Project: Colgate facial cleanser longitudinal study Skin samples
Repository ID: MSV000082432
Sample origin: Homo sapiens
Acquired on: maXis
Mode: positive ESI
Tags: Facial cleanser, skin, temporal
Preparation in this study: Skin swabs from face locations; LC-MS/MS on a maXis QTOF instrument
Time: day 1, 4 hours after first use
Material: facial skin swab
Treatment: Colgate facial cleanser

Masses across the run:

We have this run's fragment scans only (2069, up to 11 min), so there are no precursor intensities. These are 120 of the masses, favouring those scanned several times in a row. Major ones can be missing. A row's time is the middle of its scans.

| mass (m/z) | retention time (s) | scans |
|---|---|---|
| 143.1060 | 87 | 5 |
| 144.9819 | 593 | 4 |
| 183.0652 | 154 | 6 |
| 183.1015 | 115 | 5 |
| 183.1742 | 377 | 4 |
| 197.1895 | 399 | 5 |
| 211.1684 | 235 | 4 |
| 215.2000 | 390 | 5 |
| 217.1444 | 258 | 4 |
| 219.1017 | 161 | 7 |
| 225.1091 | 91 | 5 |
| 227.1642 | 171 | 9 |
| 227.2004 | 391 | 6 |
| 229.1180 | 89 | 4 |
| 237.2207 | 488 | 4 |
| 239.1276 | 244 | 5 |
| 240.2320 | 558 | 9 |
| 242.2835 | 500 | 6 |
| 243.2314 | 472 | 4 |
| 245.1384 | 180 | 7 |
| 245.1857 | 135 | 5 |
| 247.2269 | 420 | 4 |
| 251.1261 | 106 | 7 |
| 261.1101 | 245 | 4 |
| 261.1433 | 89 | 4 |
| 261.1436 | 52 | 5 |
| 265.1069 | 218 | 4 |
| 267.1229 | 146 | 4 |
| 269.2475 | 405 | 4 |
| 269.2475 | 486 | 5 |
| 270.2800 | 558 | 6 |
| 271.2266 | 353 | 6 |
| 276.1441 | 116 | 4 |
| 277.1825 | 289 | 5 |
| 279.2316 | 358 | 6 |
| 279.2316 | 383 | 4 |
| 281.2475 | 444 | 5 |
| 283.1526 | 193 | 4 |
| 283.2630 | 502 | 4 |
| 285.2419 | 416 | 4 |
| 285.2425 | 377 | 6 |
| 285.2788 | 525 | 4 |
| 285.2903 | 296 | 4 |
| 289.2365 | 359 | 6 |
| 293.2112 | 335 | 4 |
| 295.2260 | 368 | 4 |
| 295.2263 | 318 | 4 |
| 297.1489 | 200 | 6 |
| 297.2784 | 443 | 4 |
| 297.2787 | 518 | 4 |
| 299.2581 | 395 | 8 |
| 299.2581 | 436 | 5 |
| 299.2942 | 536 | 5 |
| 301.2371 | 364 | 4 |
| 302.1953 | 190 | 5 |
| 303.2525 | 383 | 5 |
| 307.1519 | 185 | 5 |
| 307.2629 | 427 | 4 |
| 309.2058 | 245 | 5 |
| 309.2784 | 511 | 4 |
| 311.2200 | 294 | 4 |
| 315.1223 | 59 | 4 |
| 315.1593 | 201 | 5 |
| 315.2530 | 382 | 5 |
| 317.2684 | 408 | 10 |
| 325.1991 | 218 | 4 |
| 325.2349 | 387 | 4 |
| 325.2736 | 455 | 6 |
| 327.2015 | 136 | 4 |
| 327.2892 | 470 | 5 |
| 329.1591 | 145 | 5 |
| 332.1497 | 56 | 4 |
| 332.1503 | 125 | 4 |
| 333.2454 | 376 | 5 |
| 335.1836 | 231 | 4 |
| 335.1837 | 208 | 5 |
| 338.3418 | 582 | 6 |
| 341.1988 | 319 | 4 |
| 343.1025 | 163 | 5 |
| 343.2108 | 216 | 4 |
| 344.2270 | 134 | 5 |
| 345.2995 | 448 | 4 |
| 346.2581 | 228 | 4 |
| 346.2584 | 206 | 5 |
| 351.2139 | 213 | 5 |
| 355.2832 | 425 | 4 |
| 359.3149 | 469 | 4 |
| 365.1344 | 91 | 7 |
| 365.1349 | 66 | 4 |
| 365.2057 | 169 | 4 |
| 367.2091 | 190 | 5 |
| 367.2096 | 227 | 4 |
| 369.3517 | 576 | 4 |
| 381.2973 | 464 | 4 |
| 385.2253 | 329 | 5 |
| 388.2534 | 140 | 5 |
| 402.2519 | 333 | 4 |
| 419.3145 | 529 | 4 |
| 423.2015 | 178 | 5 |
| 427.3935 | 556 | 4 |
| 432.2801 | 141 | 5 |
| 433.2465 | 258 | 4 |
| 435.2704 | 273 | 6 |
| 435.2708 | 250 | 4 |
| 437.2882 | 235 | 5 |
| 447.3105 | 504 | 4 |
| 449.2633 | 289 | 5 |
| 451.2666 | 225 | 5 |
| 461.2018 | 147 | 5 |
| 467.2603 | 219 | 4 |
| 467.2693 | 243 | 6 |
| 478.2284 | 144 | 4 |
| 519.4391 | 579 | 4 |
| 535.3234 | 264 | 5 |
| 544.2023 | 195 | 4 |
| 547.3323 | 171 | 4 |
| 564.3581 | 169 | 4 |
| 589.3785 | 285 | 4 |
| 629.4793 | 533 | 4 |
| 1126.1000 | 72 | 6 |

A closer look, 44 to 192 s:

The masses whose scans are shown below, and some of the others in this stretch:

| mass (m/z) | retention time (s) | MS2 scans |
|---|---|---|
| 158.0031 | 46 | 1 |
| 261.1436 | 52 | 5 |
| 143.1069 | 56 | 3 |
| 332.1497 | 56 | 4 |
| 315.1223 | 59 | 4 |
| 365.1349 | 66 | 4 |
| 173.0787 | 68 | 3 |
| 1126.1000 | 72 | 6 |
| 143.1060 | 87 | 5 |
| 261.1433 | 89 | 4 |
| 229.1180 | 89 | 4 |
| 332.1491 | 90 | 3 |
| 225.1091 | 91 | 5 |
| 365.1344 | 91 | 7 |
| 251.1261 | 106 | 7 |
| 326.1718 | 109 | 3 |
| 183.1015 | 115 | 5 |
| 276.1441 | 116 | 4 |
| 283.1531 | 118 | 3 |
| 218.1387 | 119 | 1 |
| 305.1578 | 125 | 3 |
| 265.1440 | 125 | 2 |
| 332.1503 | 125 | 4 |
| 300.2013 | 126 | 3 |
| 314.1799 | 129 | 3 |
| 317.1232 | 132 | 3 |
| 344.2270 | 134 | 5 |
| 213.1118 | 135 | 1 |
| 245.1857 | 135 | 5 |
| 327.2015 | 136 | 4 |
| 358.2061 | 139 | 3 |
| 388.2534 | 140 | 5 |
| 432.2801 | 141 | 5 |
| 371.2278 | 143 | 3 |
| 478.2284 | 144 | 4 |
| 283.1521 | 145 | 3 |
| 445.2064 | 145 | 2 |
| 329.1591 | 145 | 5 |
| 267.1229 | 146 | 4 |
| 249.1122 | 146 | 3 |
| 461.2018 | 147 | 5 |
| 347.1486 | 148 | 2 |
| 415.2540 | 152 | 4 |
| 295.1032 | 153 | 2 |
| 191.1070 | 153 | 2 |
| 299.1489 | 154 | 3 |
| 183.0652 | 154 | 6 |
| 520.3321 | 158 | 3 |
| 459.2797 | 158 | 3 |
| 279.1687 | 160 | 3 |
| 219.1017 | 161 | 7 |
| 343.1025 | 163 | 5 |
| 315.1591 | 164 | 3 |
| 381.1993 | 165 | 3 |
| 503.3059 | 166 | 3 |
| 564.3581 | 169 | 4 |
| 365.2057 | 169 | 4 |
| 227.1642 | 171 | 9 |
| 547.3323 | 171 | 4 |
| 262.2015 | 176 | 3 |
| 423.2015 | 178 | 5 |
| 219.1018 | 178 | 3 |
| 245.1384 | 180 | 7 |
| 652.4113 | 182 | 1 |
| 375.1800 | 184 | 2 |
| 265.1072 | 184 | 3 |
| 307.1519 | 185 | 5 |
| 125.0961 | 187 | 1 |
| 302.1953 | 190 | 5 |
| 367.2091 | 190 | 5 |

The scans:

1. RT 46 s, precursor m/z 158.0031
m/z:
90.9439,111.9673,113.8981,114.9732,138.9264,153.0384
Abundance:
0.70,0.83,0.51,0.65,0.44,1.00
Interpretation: Best ion formula, uncertain: C2H9NO3PS+.

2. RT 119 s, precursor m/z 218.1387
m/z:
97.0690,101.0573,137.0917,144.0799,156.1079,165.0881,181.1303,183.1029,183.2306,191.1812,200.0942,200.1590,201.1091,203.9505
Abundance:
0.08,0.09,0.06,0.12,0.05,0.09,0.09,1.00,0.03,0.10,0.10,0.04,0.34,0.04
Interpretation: Composition C10H20NO4+; not identified further. Confidence 0.97.
Assigned peaks:
- 183.1029 C10H15O3+

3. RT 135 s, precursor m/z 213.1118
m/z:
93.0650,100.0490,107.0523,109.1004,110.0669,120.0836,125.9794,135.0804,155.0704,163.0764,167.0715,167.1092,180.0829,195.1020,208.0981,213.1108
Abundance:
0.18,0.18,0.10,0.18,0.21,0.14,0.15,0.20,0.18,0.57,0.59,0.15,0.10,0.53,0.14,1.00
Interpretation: Composition C11H17O4+; not identified further. Confidence 0.99.
Assigned peaks:
- 109.1004 C8H13+
- 135.0804 C9H11O+
- 155.0704 C8H11O3+
- 163.0764 C10H11O2+
- 167.0715 C9H11O3+
- 195.1020 C11H15O3+
- 213.1108 precursor
Ranked candidates for C11H16O4 [M+H]+:
- 4-(3-hydroxypropyl)-2,6-dimethoxyphenol, COc1cc(CCCO)cc(OC)c1O, p=0.17
- Xylapyrone C, COc1cc(CCCCCO)oc(=O)c1, p=0.04
- CCC(O)c1cc(OC)c(O)c(OC)c1, p=0.04
- none of these, p=0.75

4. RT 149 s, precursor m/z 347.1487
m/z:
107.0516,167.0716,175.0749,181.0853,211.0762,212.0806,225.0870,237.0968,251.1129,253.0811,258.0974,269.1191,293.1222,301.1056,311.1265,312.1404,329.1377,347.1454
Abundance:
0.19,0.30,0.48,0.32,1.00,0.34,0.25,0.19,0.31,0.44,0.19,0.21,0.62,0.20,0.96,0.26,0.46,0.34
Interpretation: Likely formula C19H22O6 ([M+H]+, ion C19H23O6+). Confidence 0.80.
Assigned peaks:
- 167.0716 C9H11O3+
- 175.0749 C11H11O2+
- 181.0853 C10H13O3+
- 211.0762 C14H11O2+
- 269.1191 C17H17O3+
- 301.1056 C17H17O5+
- 311.1265 C19H19O4+
- 329.1377 C19H21O5+
- 347.1454 precursor

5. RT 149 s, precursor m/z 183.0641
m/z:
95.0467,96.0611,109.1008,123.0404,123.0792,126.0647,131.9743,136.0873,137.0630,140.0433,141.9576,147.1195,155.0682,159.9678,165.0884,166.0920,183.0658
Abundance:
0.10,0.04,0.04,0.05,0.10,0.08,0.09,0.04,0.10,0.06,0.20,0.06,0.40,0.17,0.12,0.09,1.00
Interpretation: Composition C9H11O4+; not identified further. This scan alone may not settle the call.

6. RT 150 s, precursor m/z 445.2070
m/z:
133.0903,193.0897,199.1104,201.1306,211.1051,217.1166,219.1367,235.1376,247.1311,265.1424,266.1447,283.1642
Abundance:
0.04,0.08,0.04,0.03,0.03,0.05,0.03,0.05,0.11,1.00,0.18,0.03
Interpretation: Tentatively dihydrophaseic acid 4-O-glucoside, CC(C=CC1(O)C2(C)COC1(C)CC(OC1OC(CO)C(O)C(O)C1O)C2)=CC(=O)O or a related isomer (C21H32O10, [M+H]+). This scan alone may not settle the call. Confidence 0.54.
Assigned peaks:
- 199.1104 C14H15O+
- 247.1311 C15H19O3+
- 265.1424 C15H21O4+
Ranked candidates for C21H32O10 [M+H]+:
- dihydrophaseic acid 4-O-glucoside, CC(C=CC1(O)C2(C)COC1(C)CC(OC1OC(CO)C(O)C(O)C1O)C2)=CC(=O)O, p=0.42
- none of these, p=0.58

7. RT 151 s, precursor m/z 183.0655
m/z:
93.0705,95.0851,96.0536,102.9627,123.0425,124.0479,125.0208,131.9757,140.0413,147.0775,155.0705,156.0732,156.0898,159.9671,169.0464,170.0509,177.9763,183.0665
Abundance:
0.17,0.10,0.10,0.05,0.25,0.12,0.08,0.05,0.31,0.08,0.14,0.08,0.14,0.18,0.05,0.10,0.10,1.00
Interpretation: Likely formula C9H10O4 ([M+H]+, ion C9H11O4+).

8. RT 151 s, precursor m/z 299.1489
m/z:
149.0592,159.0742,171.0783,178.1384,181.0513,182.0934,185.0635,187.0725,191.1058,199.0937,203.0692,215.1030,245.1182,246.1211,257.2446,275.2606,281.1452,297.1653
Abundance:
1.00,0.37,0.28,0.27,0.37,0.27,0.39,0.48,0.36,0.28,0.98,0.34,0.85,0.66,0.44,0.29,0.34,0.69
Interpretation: Best ion formula, uncertain: C15H23O6+. This scan alone may not settle the call. Some main peaks are unassigned, so the spectrum may be mixed.

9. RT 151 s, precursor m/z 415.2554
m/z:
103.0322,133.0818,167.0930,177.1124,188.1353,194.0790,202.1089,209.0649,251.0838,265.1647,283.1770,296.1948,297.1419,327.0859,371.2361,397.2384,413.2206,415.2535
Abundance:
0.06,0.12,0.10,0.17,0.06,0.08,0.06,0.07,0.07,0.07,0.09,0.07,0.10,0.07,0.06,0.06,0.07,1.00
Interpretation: Composition C18H39O10+; not identified further. This scan alone may not settle the call.

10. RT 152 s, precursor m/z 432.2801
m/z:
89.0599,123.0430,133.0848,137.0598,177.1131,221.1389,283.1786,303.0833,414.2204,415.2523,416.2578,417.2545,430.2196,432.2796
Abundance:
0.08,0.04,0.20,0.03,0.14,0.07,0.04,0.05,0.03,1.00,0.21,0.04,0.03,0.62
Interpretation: Likely Nonaethylene glycol, OCCOCCOCCOCCOCCOCCOCCOCCOCCO (C18H38O10, [M+NH4]+). Confidence 0.84.
Assigned peaks:
- 89.0599 C4H9O2+ (piece *CCOCCO)
- 123.0430 C7H7O2+
- 133.0848 C6H13O3+ (piece *CCOCCOCCO)
- 177.1131 C8H17O4+ (piece *CCOCCOCCOCCO)
- 221.1389 C10H21O5+ (piece *CCOCCOCCOCCOCCO)
- 415.2523 C18H39O10+
- 432.2796 precursor
Ranked candidates for C18H38O10 [M+NH4]+:
- Nonaethylene glycol, OCCOCCOCCOCCOCCOCCOCCOCCOCCO, p=0.84
- none of these, p=0.16

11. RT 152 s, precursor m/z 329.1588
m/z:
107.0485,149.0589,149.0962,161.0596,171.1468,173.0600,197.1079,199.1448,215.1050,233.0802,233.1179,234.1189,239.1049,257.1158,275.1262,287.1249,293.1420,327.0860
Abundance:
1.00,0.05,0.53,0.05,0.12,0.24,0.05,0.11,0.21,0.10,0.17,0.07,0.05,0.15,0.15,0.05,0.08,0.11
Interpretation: Tentatively Rhododendrin, CC(CCc1ccc(O)cc1)OC1OC(CO)C(O)C(O)C1O or a related isomer (C16H24O7, [M+H]+). Confidence 0.50.
Assigned peaks:
- 107.0485 C7H7O+
- 149.0589 C9H9O2+
- 149.0962 C10H13O+
- 161.0596 C10H9O2+
- 173.0600 C11H9O2+
- 215.1050 C14H15O2+
- 233.0802 C13H13O4+
- 233.1179 C14H17O3+
- 239.1049 C16H15O2+
- 257.1158 C16H17O3+
- 275.1262 C16H19O4+
Ranked candidates for C16H24O7 [M+H]+:
- Rhododendrin, CC(CCc1ccc(O)cc1)OC1OC(CO)C(O)C(O)C1O, p=0.38
- CC(O)CCc1ccc(OC2OC(CO)C(O)C(O)C2O)cc1, p=0.05
- none of these, p=0.57

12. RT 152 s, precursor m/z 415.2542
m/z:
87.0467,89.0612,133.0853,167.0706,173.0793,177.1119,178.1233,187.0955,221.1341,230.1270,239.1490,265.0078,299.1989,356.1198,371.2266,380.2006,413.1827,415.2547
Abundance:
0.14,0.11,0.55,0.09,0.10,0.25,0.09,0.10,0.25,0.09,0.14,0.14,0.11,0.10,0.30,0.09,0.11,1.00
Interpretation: Likely Nonaethylene glycol, OCCOCCOCCOCCOCCOCCOCCOCCOCCO (C18H38O10, [M+H]+).

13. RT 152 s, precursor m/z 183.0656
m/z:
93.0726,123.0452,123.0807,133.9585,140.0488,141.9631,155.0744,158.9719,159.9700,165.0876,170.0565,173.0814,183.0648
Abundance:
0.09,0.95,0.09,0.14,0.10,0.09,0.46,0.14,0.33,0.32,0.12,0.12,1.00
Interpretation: Tentatively Syringaldehyde, COc1cc(C=O)cc(OC)c1O or a related isomer (C9H10O4, [M+H]+).

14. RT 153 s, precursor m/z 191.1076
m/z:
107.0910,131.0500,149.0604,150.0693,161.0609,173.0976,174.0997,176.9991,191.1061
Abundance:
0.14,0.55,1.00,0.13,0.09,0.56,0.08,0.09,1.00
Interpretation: Composition C12H15O2+; not identified further. This scan alone may not settle the call. Confidence 0.92.
Assigned peaks:
- 131.0500 C9H7O+
- 149.0604 C9H9O2+
- 161.0609 C10H9O2+
- 191.1061 precursor

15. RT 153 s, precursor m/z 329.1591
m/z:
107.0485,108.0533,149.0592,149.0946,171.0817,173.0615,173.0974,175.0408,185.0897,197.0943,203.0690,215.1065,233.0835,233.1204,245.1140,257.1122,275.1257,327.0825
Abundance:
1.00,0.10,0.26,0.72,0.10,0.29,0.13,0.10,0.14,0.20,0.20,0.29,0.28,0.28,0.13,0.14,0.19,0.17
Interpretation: Best ion formula, uncertain: C16H25O7+. This scan alone may not settle the call.

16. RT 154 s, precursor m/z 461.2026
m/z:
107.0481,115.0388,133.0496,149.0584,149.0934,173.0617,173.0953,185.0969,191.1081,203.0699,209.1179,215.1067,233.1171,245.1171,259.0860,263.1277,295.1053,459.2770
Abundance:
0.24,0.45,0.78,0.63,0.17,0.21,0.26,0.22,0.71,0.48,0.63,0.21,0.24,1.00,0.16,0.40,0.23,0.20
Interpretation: [M+H]+ of C21H32O11; probably CC(CCc1ccc(O)cc1)OC1OC(COC2OCC(O)(CO)C2O)C(O)C(O)C1O or a near isomer. Confidence 0.82.
Assigned peaks:
- 107.0481 C7H7O+
- 115.0388 C5H7O3+
- 133.0496 C5H9O4+
- 149.0584 C9H9O2+
- 173.0953 C12H13O+
- 185.0969 C13H13O+
- 191.1081 C12H15O2+
- 203.0699 C12H11O3+
- 209.1179 C12H17O3+
- 215.1067 C14H15O2+
- 233.1171 C14H17O3+
- 245.1171 C15H17O3+
- 263.1277 C15H19O4+
Ranked candidates for C21H32O11 [M+H]+:
- CC(CCc1ccc(O)cc1)OC1OC(COC2OCC(O)(CO)C2O)C(O)C(O)C1O, p=0.16
- none of these, p=0.84

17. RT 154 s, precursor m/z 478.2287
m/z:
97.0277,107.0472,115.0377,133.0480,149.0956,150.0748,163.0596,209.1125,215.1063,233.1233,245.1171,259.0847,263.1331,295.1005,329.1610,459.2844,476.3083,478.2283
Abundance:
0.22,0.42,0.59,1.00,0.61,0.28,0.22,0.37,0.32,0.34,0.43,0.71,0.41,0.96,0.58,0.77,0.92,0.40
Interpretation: Composition C21H36NO11+; not identified further. Confidence 0.92. Likely class: Fatty Acyls.
Assigned peaks:
- 97.0277 C5H5O2+
- 115.0377 C5H7O3+
- 149.0956 C10H13O+
- 150.0748 C5H12NO4+
- 163.0596 C6H11O5+
- 215.1063 C14H15O2+
- 245.1171 C15H17O3+
- 295.1005 C11H19O9+
- 329.1610 C16H25O7+
- 478.2283 precursor

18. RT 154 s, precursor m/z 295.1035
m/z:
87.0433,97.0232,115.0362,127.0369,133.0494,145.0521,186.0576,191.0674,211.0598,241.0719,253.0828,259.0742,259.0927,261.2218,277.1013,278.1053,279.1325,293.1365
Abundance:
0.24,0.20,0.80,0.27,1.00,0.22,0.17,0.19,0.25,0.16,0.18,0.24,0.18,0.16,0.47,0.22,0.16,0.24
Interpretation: Best ion formula, uncertain: C11H19O9+. This scan alone may not settle the call. Some main peaks are unassigned, so the spectrum may be mixed.

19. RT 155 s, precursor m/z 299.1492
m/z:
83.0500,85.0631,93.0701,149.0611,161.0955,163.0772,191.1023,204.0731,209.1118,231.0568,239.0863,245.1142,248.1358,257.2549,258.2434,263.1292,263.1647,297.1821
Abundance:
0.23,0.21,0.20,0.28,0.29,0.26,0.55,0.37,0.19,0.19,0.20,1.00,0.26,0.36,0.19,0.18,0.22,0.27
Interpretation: Mass differences fit 2 H2O to 263.1292. Low-mass fragments fit 93.0701 C7H9+, 83.0500 C5H7O+.

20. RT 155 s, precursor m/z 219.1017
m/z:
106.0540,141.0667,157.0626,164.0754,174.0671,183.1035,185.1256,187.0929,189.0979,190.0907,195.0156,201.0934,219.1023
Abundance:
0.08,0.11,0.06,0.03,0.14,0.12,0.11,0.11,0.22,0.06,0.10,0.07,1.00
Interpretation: Composition C13H15O3+; not identified further. This scan alone may not settle the call.

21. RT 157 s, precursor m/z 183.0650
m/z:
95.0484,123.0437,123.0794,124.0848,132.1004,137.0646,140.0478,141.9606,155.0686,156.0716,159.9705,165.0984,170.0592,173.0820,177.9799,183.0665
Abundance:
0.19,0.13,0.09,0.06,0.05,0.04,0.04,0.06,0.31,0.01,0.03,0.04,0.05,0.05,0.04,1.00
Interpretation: Composition C9H11O4+; not identified further. This scan alone may not settle the call.

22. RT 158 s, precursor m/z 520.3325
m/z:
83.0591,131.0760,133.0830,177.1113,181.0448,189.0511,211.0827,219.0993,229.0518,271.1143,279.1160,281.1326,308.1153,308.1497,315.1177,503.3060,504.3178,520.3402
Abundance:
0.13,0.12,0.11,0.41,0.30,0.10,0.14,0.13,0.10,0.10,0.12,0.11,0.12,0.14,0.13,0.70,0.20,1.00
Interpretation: Mass differences fit NH3 to 503.3060.

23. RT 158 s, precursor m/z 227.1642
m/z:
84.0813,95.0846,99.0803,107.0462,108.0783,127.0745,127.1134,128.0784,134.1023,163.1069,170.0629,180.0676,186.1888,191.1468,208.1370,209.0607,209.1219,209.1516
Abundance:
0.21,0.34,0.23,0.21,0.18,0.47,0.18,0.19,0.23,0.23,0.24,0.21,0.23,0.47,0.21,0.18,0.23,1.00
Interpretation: Not annotated.

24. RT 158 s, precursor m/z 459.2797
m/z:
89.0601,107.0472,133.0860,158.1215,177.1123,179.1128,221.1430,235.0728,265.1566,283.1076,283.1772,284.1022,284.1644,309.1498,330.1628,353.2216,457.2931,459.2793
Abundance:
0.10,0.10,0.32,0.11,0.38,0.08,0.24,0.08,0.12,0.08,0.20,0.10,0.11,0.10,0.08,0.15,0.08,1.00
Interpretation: Composition C20H43O11+; not identified further. This scan alone may not settle the call.

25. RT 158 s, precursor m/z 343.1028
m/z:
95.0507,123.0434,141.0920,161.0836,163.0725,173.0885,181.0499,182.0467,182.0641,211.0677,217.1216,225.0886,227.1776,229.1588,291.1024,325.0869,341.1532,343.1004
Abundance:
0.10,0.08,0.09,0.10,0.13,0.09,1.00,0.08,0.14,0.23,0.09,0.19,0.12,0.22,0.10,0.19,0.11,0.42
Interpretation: Best ion formula, uncertain: C15H19O9+. This scan alone may not settle the call.

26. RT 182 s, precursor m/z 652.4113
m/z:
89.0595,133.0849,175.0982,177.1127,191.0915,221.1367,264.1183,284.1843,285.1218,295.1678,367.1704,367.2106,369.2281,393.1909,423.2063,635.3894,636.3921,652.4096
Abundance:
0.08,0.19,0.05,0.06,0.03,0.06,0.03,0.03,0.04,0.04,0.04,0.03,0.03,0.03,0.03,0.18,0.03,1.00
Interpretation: Composition C28H62NO15+; not identified further. Confidence 0.96.
Assigned peaks:
- 89.0595 C4H9O2+
- 133.0849 C6H13O3+
- 177.1127 C8H17O4+
- 191.0915 C8H15O5+
- 221.1367 C10H21O5+
- 284.1843 C15H26NO4+
- 295.1678 C20H23O2+
- 635.3894 C28H59O15+
- 652.4096 precursor

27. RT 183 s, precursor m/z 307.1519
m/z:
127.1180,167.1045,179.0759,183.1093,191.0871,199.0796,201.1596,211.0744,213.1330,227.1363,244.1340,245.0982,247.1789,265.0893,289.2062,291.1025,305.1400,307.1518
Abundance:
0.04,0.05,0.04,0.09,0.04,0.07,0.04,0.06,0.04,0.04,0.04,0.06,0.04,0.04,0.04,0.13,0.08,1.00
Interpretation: Best ion formula, uncertain: C17H23O5+. This scan alone may not settle the call.

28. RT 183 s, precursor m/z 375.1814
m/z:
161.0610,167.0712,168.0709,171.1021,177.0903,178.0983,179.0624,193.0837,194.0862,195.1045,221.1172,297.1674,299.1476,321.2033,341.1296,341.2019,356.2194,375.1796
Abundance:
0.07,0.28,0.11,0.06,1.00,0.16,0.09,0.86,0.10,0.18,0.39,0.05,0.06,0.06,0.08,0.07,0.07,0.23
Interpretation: Best ion formula, uncertain: C21H27O6+. Confidence 0.69.
Assigned peaks:
- 161.0610 C10H9O2+
- 167.0712 C9H11O3+
- 171.1021 C9H15O3+
- 177.0903 C11H13O2+
- 221.1172 C13H17O3+
- 299.1476 C15H23O6+
- 375.1796 precursor
Ranked candidates for C21H26O6 [M+H]+:
- C=CCc1cc(OC)c(OC(C)C(O)c2ccc(O)c(OC)c2)c(OC)c1, p=0.34
- COc1cc(C2CC2c2cc(OC)c(OC)c(OC)c2)cc(OC)c1OC, p=0.03
- none of these, p=0.63

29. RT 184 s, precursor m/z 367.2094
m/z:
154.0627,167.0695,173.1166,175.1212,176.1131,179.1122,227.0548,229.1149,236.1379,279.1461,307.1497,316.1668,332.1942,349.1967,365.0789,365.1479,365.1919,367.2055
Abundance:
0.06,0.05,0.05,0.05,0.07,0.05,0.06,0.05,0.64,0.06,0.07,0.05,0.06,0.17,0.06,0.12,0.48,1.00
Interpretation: Candidate ion formulas, none certain: C18H32NaO6+ 0.10.

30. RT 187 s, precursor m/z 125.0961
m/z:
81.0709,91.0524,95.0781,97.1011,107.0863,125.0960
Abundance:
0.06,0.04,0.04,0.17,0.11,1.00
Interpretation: Composition C8H13O+; not identified further. Possibly formed in the source. Confidence 1.00.
Assigned peaks:
- 81.0709 C6H9+
- 97.1011 C7H13+
- 107.0863 C8H11+
- 125.0960 precursor

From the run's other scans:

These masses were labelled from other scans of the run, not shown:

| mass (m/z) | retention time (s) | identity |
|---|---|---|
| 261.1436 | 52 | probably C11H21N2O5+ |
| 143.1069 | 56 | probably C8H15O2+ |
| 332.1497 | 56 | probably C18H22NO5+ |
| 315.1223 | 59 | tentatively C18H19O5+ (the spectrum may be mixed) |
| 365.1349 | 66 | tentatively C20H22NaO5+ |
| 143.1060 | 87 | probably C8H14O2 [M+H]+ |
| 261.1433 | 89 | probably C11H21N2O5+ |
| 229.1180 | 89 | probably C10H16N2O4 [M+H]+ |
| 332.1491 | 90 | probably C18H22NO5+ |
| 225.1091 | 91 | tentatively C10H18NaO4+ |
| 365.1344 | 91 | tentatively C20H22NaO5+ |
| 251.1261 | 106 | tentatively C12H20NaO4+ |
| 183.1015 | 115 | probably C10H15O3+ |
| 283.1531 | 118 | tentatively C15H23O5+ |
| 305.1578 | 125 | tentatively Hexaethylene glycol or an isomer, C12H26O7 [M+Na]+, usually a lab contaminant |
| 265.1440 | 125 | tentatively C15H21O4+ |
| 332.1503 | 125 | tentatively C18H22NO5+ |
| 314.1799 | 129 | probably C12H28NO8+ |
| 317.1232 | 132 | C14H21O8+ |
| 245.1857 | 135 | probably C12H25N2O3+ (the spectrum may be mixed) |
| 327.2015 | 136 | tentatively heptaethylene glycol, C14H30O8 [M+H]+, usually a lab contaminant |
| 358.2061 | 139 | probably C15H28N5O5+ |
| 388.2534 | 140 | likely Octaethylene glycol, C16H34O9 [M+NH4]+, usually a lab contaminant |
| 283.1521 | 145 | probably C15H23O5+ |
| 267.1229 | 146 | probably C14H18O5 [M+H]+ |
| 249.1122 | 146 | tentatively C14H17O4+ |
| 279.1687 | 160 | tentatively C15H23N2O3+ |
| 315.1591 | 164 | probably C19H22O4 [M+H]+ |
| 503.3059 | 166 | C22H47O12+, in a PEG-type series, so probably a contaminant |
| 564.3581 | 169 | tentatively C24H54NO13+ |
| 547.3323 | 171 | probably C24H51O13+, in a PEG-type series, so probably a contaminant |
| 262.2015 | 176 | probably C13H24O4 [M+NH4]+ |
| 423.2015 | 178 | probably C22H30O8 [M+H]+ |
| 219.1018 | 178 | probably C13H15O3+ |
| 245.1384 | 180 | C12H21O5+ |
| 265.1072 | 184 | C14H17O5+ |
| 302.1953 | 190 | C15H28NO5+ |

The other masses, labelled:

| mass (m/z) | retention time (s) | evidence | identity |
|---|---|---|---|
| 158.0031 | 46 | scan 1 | tentatively C2H9NO3PS+ |
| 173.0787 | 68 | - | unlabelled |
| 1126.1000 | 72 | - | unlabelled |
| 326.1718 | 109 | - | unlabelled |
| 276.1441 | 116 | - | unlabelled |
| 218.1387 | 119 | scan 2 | C10H20NO4+ |
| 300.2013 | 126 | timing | probably [M+NH4]+ of the molecule that gives 305.1578 (tentatively Hexaethylene glycol or an isomer), usually a lab contaminant |
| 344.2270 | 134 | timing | probably [M+NH4]+ of the molecule that gives 327.2015 (tentatively heptaethylene glycol), usually a lab contaminant |
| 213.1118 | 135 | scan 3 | C11H17O4+ |
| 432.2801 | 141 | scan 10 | likely Nonaethylene glycol, C18H38O10 [M+NH4]+, usually a lab contaminant |
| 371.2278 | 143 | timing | probably [M+H]+ of the molecule that gives 388.2534 (likely Octaethylene glycol), usually a lab contaminant |
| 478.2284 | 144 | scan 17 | C21H36NO11+ |
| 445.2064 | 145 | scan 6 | tentatively dihydrophaseic acid 4-O-glucoside or an isomer, C21H32O10 [M+H]+ |
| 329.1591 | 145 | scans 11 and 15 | tentatively Rhododendrin or an isomer, C16H24O7 [M+H]+ |
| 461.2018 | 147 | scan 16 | likely CC(CCc1ccc(O)cc1)OC1OC(COC2OCC(O)(CO)C2O)C(O)C(O)C1O or an isomer, C21H32O11 [M+H]+ |
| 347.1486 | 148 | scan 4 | probably C19H22O6 [M+H]+ |
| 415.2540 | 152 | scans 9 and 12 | likely Nonaethylene glycol, C18H38O10 [M+H]+, usually a lab contaminant |
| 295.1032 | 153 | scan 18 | tentatively C11H19O9+ (the spectrum may be mixed) |
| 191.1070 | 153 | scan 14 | probably C12H15O2+ |
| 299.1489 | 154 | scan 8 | tentatively C15H23O6+ (the spectrum may be mixed) |
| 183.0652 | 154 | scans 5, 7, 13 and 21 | tentatively Syringaldehyde or an isomer, C9H10O4 [M+H]+ |
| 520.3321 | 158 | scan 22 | unlabelled |
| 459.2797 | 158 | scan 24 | probably C20H43O11+, in a PEG-type series, so probably a contaminant |
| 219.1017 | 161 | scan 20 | probably C13H15O3+ |
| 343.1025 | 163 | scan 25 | tentatively C15H19O9+ |
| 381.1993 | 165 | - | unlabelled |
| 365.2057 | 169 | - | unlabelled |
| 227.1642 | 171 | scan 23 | unlabelled |
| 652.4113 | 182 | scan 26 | C28H62NO15+ |
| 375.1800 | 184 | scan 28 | tentatively C21H27O6+ |
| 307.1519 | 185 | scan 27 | tentatively C17H23O5+ |
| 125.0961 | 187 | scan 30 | C8H13O+ |
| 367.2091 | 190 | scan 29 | unlabelled |

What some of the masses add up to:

- At 125 s, 2 masses probably come from one molecule, tentatively Hexaethylene glycol or an isomer (C12H26O7), usually a lab contaminant: 305.1578 [M+Na]+ and 300.2013 [M+NH4]+.
- At 136 s, 2 masses probably come from one molecule, tentatively heptaethylene glycol (C14H30O8), usually a lab contaminant: 327.2015 [M+H]+ and 344.2270 [M+NH4]+.
- At 140 s, 2 masses probably come from one molecule, likely Octaethylene glycol (C16H34O9), usually a lab contaminant: 388.2534 [M+NH4]+ and 371.2278 [M+H]+.